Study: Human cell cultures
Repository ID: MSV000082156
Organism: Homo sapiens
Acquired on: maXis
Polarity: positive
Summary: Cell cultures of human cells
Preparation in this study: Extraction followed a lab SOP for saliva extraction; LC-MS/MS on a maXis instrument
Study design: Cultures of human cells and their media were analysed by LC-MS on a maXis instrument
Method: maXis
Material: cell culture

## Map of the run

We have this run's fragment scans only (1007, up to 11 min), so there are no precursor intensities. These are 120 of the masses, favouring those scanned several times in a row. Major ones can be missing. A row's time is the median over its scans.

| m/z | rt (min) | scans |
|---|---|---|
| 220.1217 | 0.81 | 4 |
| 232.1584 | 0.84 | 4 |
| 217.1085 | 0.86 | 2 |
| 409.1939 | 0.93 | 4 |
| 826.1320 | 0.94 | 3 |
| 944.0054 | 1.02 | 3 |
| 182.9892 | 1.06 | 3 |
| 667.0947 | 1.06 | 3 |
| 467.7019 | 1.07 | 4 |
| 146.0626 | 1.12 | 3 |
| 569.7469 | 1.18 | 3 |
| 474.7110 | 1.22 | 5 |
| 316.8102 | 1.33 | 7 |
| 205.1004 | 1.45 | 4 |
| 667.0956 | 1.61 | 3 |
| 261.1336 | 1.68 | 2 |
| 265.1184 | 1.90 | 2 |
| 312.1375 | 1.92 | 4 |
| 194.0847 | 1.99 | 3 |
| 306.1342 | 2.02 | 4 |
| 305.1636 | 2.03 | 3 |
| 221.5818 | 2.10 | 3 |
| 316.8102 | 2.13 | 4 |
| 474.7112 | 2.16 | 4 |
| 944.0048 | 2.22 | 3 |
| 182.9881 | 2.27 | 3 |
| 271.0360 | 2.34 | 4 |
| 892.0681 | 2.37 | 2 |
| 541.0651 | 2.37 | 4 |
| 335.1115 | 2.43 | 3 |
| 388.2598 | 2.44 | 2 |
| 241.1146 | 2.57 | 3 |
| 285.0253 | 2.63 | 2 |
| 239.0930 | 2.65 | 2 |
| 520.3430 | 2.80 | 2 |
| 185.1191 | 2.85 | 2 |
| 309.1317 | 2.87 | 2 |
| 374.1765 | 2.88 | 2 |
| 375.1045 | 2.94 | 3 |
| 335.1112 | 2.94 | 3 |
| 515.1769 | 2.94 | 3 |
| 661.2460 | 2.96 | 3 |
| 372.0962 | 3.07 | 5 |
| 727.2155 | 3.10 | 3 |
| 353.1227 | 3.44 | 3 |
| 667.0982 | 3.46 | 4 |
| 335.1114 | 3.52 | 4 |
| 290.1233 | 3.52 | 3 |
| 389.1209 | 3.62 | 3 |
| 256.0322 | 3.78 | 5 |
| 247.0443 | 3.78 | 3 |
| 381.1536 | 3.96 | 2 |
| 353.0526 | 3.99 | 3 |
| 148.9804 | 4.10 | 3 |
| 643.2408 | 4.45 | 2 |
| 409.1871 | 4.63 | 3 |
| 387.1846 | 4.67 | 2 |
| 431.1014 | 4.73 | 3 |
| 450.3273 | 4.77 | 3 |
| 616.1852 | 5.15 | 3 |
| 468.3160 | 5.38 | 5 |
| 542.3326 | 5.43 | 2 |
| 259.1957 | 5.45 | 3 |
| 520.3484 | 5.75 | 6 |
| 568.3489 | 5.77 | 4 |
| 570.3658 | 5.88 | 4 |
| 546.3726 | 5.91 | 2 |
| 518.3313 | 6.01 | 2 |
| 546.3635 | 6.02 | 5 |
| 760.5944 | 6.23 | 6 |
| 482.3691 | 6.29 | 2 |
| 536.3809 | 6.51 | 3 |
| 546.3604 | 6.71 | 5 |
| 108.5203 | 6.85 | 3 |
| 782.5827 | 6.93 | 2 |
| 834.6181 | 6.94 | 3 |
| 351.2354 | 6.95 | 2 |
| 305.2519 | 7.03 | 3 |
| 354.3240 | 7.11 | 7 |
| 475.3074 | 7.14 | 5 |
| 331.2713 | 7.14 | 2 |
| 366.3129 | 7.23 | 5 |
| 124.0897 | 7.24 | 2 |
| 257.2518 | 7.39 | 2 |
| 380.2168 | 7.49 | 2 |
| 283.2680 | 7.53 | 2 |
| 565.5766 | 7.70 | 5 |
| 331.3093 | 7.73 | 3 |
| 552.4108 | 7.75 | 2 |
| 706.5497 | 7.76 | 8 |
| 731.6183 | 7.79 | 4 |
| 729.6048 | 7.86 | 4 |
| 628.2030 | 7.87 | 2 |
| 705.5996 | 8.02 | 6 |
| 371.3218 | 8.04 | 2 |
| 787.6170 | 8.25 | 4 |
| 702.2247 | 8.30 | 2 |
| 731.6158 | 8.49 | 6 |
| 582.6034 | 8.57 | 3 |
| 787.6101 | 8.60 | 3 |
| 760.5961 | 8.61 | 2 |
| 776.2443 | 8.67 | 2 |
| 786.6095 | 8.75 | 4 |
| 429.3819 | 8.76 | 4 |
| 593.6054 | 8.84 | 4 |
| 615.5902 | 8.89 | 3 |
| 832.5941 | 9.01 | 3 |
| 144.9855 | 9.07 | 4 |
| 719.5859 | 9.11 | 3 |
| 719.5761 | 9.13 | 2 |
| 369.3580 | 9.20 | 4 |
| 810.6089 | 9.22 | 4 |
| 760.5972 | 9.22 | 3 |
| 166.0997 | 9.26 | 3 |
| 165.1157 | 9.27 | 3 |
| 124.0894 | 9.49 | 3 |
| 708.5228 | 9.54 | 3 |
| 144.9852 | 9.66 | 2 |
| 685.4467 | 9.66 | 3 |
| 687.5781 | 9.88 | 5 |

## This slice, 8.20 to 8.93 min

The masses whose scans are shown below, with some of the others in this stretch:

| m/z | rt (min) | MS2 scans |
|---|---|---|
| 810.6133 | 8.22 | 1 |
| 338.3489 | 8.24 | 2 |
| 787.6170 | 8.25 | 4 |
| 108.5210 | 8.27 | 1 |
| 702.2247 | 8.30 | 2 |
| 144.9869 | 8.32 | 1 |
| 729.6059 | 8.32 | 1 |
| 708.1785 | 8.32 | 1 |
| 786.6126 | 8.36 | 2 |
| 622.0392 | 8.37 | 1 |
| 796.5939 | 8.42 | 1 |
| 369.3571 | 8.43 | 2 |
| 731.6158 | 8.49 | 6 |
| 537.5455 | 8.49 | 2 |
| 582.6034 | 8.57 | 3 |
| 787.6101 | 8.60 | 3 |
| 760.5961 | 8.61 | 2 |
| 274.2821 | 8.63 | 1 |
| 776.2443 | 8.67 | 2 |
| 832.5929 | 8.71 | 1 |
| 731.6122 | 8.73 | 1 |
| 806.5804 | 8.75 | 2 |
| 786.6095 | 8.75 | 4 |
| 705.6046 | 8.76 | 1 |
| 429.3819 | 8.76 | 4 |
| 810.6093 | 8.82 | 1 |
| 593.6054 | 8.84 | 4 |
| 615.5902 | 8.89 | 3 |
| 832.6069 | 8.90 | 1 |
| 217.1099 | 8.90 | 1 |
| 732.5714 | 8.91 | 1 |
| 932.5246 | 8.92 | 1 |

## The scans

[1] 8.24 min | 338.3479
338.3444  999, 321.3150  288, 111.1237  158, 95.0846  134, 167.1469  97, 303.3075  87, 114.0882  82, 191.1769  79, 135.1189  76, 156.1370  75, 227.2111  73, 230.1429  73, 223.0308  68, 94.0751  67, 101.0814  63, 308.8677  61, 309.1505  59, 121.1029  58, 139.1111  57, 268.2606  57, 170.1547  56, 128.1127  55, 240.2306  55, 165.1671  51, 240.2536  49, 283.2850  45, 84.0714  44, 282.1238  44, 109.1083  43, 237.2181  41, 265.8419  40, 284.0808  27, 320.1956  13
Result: Tentative composition C22H44NO+. A better scan would help confirm this.

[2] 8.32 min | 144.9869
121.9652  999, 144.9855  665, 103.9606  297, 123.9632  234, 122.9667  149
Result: Reads as inorganic or metal-containing ion. A better scan would help confirm this.

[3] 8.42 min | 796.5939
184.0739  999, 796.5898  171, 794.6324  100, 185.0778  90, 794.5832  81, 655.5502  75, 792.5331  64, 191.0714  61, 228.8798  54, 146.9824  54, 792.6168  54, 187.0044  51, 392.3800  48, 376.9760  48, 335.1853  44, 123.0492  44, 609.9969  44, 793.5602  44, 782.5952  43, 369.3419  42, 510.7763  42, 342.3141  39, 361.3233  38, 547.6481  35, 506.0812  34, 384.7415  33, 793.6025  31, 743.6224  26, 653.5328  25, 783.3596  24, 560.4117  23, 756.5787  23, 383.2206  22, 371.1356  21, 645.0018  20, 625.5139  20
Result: Ion C45H83NO8P+, likely [M+H]+ of C45H82NO8P; structure open. Likely class: Glycerophospholipids.
Peak formulas, by exact mass: 184.0739 C5H15NO4P+ | 191.0714 C11H11O3+ | 335.1853 C19H27O5+ | 796.5898 C45H83NO8P+ (precursor)

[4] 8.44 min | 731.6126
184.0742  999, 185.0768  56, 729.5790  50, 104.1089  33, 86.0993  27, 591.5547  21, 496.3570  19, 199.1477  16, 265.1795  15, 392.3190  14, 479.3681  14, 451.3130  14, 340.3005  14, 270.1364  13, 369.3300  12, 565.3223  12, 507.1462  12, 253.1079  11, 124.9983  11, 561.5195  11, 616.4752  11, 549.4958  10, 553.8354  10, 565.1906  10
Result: Lipid: SM 36:1;O2 (C41H83N2O6P, [M+H]+).
Peak formulas, by exact mass: 184.0742 C5H15NO4P+

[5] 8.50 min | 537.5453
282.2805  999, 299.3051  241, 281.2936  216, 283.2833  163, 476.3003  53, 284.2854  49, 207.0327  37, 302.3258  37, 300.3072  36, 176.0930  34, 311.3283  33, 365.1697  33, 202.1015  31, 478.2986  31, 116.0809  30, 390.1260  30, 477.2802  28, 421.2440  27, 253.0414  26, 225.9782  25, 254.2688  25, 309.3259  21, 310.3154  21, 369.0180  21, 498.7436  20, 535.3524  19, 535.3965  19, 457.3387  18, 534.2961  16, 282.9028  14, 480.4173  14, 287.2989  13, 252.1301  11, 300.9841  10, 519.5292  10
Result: Tentatively N-[2-(hexadecanoylamino)ethyl]hexadecanamide, CCCCCCCCCCCCCCCC(=O)NCCNC(=O)CCCCCCCCCCCCCCC or a related isomer (C34H68N2O2, [M+H]+). Likely class: Fatty Acyls.
Peak formulas, by exact mass: 281.2936 C18H37N2+ | 282.2805 C18H36NO+ | 299.3051 C18H39N2O+

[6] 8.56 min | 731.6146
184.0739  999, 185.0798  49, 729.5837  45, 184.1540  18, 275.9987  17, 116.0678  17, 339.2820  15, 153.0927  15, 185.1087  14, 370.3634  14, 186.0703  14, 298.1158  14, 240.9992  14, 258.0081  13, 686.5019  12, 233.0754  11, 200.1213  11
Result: Lipid: SM 36:1;O2 (C41H83N2O6P, [M+H]+). Only the total of carbons and double bonds is known.
Peak formulas, by exact mass: 184.0739 C5H15NO4P+

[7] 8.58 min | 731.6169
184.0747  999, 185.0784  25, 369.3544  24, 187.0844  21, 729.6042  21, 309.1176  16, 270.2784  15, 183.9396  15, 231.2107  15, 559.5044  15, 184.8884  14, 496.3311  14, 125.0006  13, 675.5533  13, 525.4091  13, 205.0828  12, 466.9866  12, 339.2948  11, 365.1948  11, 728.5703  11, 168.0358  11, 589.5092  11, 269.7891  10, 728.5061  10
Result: Composition C41H84N2O6P+; not identified further. Likely class: Sphingolipids.

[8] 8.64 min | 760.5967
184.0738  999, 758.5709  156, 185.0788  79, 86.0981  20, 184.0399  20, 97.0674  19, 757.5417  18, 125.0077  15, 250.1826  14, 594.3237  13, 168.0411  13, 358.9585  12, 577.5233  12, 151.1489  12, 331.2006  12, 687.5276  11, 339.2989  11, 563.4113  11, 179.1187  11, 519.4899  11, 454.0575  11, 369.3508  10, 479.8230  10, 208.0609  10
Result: Ion C42H83NO8P+, likely [M+H]+ of C42H82NO8P; structure open. Likely class: Glycerophospholipids.
Peak formulas, by exact mass: 184.0738 C5H15NO4P+

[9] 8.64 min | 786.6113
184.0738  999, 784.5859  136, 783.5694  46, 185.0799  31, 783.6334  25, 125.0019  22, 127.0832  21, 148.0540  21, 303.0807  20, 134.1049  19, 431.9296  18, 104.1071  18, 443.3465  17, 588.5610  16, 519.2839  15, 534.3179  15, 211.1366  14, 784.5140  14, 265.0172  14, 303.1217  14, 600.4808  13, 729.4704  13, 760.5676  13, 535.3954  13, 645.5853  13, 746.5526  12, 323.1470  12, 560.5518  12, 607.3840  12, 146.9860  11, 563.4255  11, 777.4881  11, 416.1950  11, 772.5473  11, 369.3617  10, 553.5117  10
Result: Composition C44H85NO8P+; not identified further. Likely class: Glycerophospholipids.
Peak formulas, by exact mass: 184.0738 C5H15NO4P+

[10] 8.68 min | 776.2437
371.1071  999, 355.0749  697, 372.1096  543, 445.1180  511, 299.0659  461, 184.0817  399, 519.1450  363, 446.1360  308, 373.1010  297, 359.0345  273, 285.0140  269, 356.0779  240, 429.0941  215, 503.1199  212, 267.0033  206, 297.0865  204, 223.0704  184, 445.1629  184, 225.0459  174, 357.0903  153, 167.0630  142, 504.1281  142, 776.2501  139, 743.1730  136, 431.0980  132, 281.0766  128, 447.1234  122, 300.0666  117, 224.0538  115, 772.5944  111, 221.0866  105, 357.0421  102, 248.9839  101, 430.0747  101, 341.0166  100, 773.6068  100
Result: Reads as siloxane background ion. A better scan would help confirm this.

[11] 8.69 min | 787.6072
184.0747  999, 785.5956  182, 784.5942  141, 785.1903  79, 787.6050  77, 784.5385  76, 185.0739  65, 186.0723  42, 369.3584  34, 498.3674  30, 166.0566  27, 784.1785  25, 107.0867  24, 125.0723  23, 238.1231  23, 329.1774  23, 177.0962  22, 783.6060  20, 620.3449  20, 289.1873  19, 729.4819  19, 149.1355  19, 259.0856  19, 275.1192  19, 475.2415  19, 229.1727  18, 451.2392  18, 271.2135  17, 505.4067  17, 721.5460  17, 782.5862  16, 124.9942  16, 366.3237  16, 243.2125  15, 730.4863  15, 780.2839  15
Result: Tentative composition C44H85NO8P+. Likely class: Glycerophospholipids. What was isolated is the M+1 isotope of that ion.

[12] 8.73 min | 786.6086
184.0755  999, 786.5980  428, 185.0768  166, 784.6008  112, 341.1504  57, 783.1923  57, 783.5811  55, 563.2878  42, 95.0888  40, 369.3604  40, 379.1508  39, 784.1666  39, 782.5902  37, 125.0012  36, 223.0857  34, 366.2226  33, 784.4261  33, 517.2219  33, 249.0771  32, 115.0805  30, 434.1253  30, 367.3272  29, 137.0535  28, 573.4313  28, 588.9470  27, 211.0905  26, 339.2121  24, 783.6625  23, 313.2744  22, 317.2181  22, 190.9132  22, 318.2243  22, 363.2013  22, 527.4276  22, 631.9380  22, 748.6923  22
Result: Lipid: PC 36:2 (C44H84NO8P, [M+H]+).

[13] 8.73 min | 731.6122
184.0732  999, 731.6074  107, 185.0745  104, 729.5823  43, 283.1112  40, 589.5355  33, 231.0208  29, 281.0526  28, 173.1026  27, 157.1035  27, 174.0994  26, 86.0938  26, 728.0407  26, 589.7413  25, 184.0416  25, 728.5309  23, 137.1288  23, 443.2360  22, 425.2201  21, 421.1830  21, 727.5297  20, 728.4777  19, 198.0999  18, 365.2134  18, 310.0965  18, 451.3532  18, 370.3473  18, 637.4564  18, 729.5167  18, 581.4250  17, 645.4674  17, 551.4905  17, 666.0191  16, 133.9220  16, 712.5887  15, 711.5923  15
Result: Lipid: SM 36:1;O2 (C41H83N2O6P, [M+H]+).
Peak formulas, by exact mass: 184.0732 C5H15NO4P+ | 731.6074 C41H84N2O6P+ (precursor)

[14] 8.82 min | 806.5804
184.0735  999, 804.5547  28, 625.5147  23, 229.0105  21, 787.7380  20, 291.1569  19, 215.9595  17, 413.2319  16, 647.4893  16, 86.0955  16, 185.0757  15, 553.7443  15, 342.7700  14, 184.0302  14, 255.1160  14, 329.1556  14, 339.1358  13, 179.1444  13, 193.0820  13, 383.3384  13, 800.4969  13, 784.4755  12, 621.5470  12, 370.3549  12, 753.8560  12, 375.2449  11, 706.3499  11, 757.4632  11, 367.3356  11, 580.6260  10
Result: Ion C46H81NO8P+, likely [M+H]+ of C46H80NO8P; structure open. Likely class: Glycerophospholipids.
Peak formulas, by exact mass: 184.0735 C5H15NO4P+

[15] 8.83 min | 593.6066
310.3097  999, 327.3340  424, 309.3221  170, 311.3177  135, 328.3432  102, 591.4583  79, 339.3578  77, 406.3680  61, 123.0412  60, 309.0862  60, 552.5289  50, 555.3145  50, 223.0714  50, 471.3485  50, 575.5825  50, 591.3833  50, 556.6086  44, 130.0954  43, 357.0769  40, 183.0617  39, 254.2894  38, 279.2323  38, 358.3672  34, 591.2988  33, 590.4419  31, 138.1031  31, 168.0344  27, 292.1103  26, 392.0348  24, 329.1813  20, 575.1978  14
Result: Tentative composition C38H77N2O2+. A better scan would help confirm this.
Chance of each structure for C38H76N2O2 [M+H]+: CCCCCCCCCCCCCCCCCC(=O)NCCNC(=O)CCCCCCCCCCCCCCCCC 0.24 | CC(C)CCCCCCCCCCCCCCC(=O)NCCNC(=O)CCCCCCCCCCCCCCC(C)C 0.09 | not listed 0.67
Peak formulas, by exact mass: 310.3097 C20H40NO+

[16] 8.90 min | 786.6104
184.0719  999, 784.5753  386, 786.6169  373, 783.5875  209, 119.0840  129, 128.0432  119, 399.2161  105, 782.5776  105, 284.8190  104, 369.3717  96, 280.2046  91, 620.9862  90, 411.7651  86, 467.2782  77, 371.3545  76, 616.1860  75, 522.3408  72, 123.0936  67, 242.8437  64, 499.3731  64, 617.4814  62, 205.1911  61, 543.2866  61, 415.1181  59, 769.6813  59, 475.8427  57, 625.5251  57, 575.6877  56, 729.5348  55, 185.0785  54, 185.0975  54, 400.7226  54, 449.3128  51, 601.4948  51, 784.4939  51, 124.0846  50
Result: Fragments are those of a phosphatidylcholine. Mass fits PC 36:2, C44H84NO8P, as [M+H]+.
Peak formulas, by exact mass: 185.0975 C13H13O+ | 369.3717 C24H49O2+ | 371.3545 C23H47O3+ | 467.2782 C22H44O8P+ | 499.3731 C25H56O7P+ | 601.4948 C35H70O5P+

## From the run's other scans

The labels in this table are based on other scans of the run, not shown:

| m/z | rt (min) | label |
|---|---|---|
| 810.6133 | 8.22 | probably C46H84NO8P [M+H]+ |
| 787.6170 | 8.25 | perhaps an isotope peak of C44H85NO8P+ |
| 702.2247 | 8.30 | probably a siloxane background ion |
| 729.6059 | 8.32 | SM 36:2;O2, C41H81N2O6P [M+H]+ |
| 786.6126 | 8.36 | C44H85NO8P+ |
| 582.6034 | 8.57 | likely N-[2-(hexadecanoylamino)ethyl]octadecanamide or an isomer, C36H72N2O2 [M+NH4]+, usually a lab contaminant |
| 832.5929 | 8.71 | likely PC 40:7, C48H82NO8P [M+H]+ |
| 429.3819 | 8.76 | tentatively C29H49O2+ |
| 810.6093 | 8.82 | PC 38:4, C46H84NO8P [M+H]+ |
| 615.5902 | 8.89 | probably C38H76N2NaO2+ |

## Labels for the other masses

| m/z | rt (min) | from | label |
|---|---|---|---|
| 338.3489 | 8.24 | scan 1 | tentatively C22H44NO+ |
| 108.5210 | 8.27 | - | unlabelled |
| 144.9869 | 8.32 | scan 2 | probably an inorganic or metal-containing ion |
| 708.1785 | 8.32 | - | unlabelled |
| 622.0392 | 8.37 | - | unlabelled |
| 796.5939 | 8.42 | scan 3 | probably C45H82NO8P [M+H]+ |
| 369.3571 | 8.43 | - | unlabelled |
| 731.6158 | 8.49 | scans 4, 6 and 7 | SM 36:1;O2, C41H83N2O6P [M+H]+ |
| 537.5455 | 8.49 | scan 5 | tentatively N-[2-(hexadecanoylamino)ethyl]hexadecanamide or an isomer, C34H68N2O2 [M+H]+, usually a lab contaminant |
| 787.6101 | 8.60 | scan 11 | perhaps an isotope peak of C44H85NO8P+ |
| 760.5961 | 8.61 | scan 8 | probably C42H82NO8P [M+H]+ |
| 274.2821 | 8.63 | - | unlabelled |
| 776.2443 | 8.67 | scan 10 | probably a siloxane background ion |
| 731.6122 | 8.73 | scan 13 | SM 36:1;O2, C41H83N2O6P [M+H]+ |
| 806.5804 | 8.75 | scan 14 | probably C46H80NO8P [M+H]+ |
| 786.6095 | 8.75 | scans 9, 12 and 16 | PC 36:2, C44H84NO8P [M+H]+ |
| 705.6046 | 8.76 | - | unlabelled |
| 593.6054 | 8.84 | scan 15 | tentatively C38H77N2O2+ |
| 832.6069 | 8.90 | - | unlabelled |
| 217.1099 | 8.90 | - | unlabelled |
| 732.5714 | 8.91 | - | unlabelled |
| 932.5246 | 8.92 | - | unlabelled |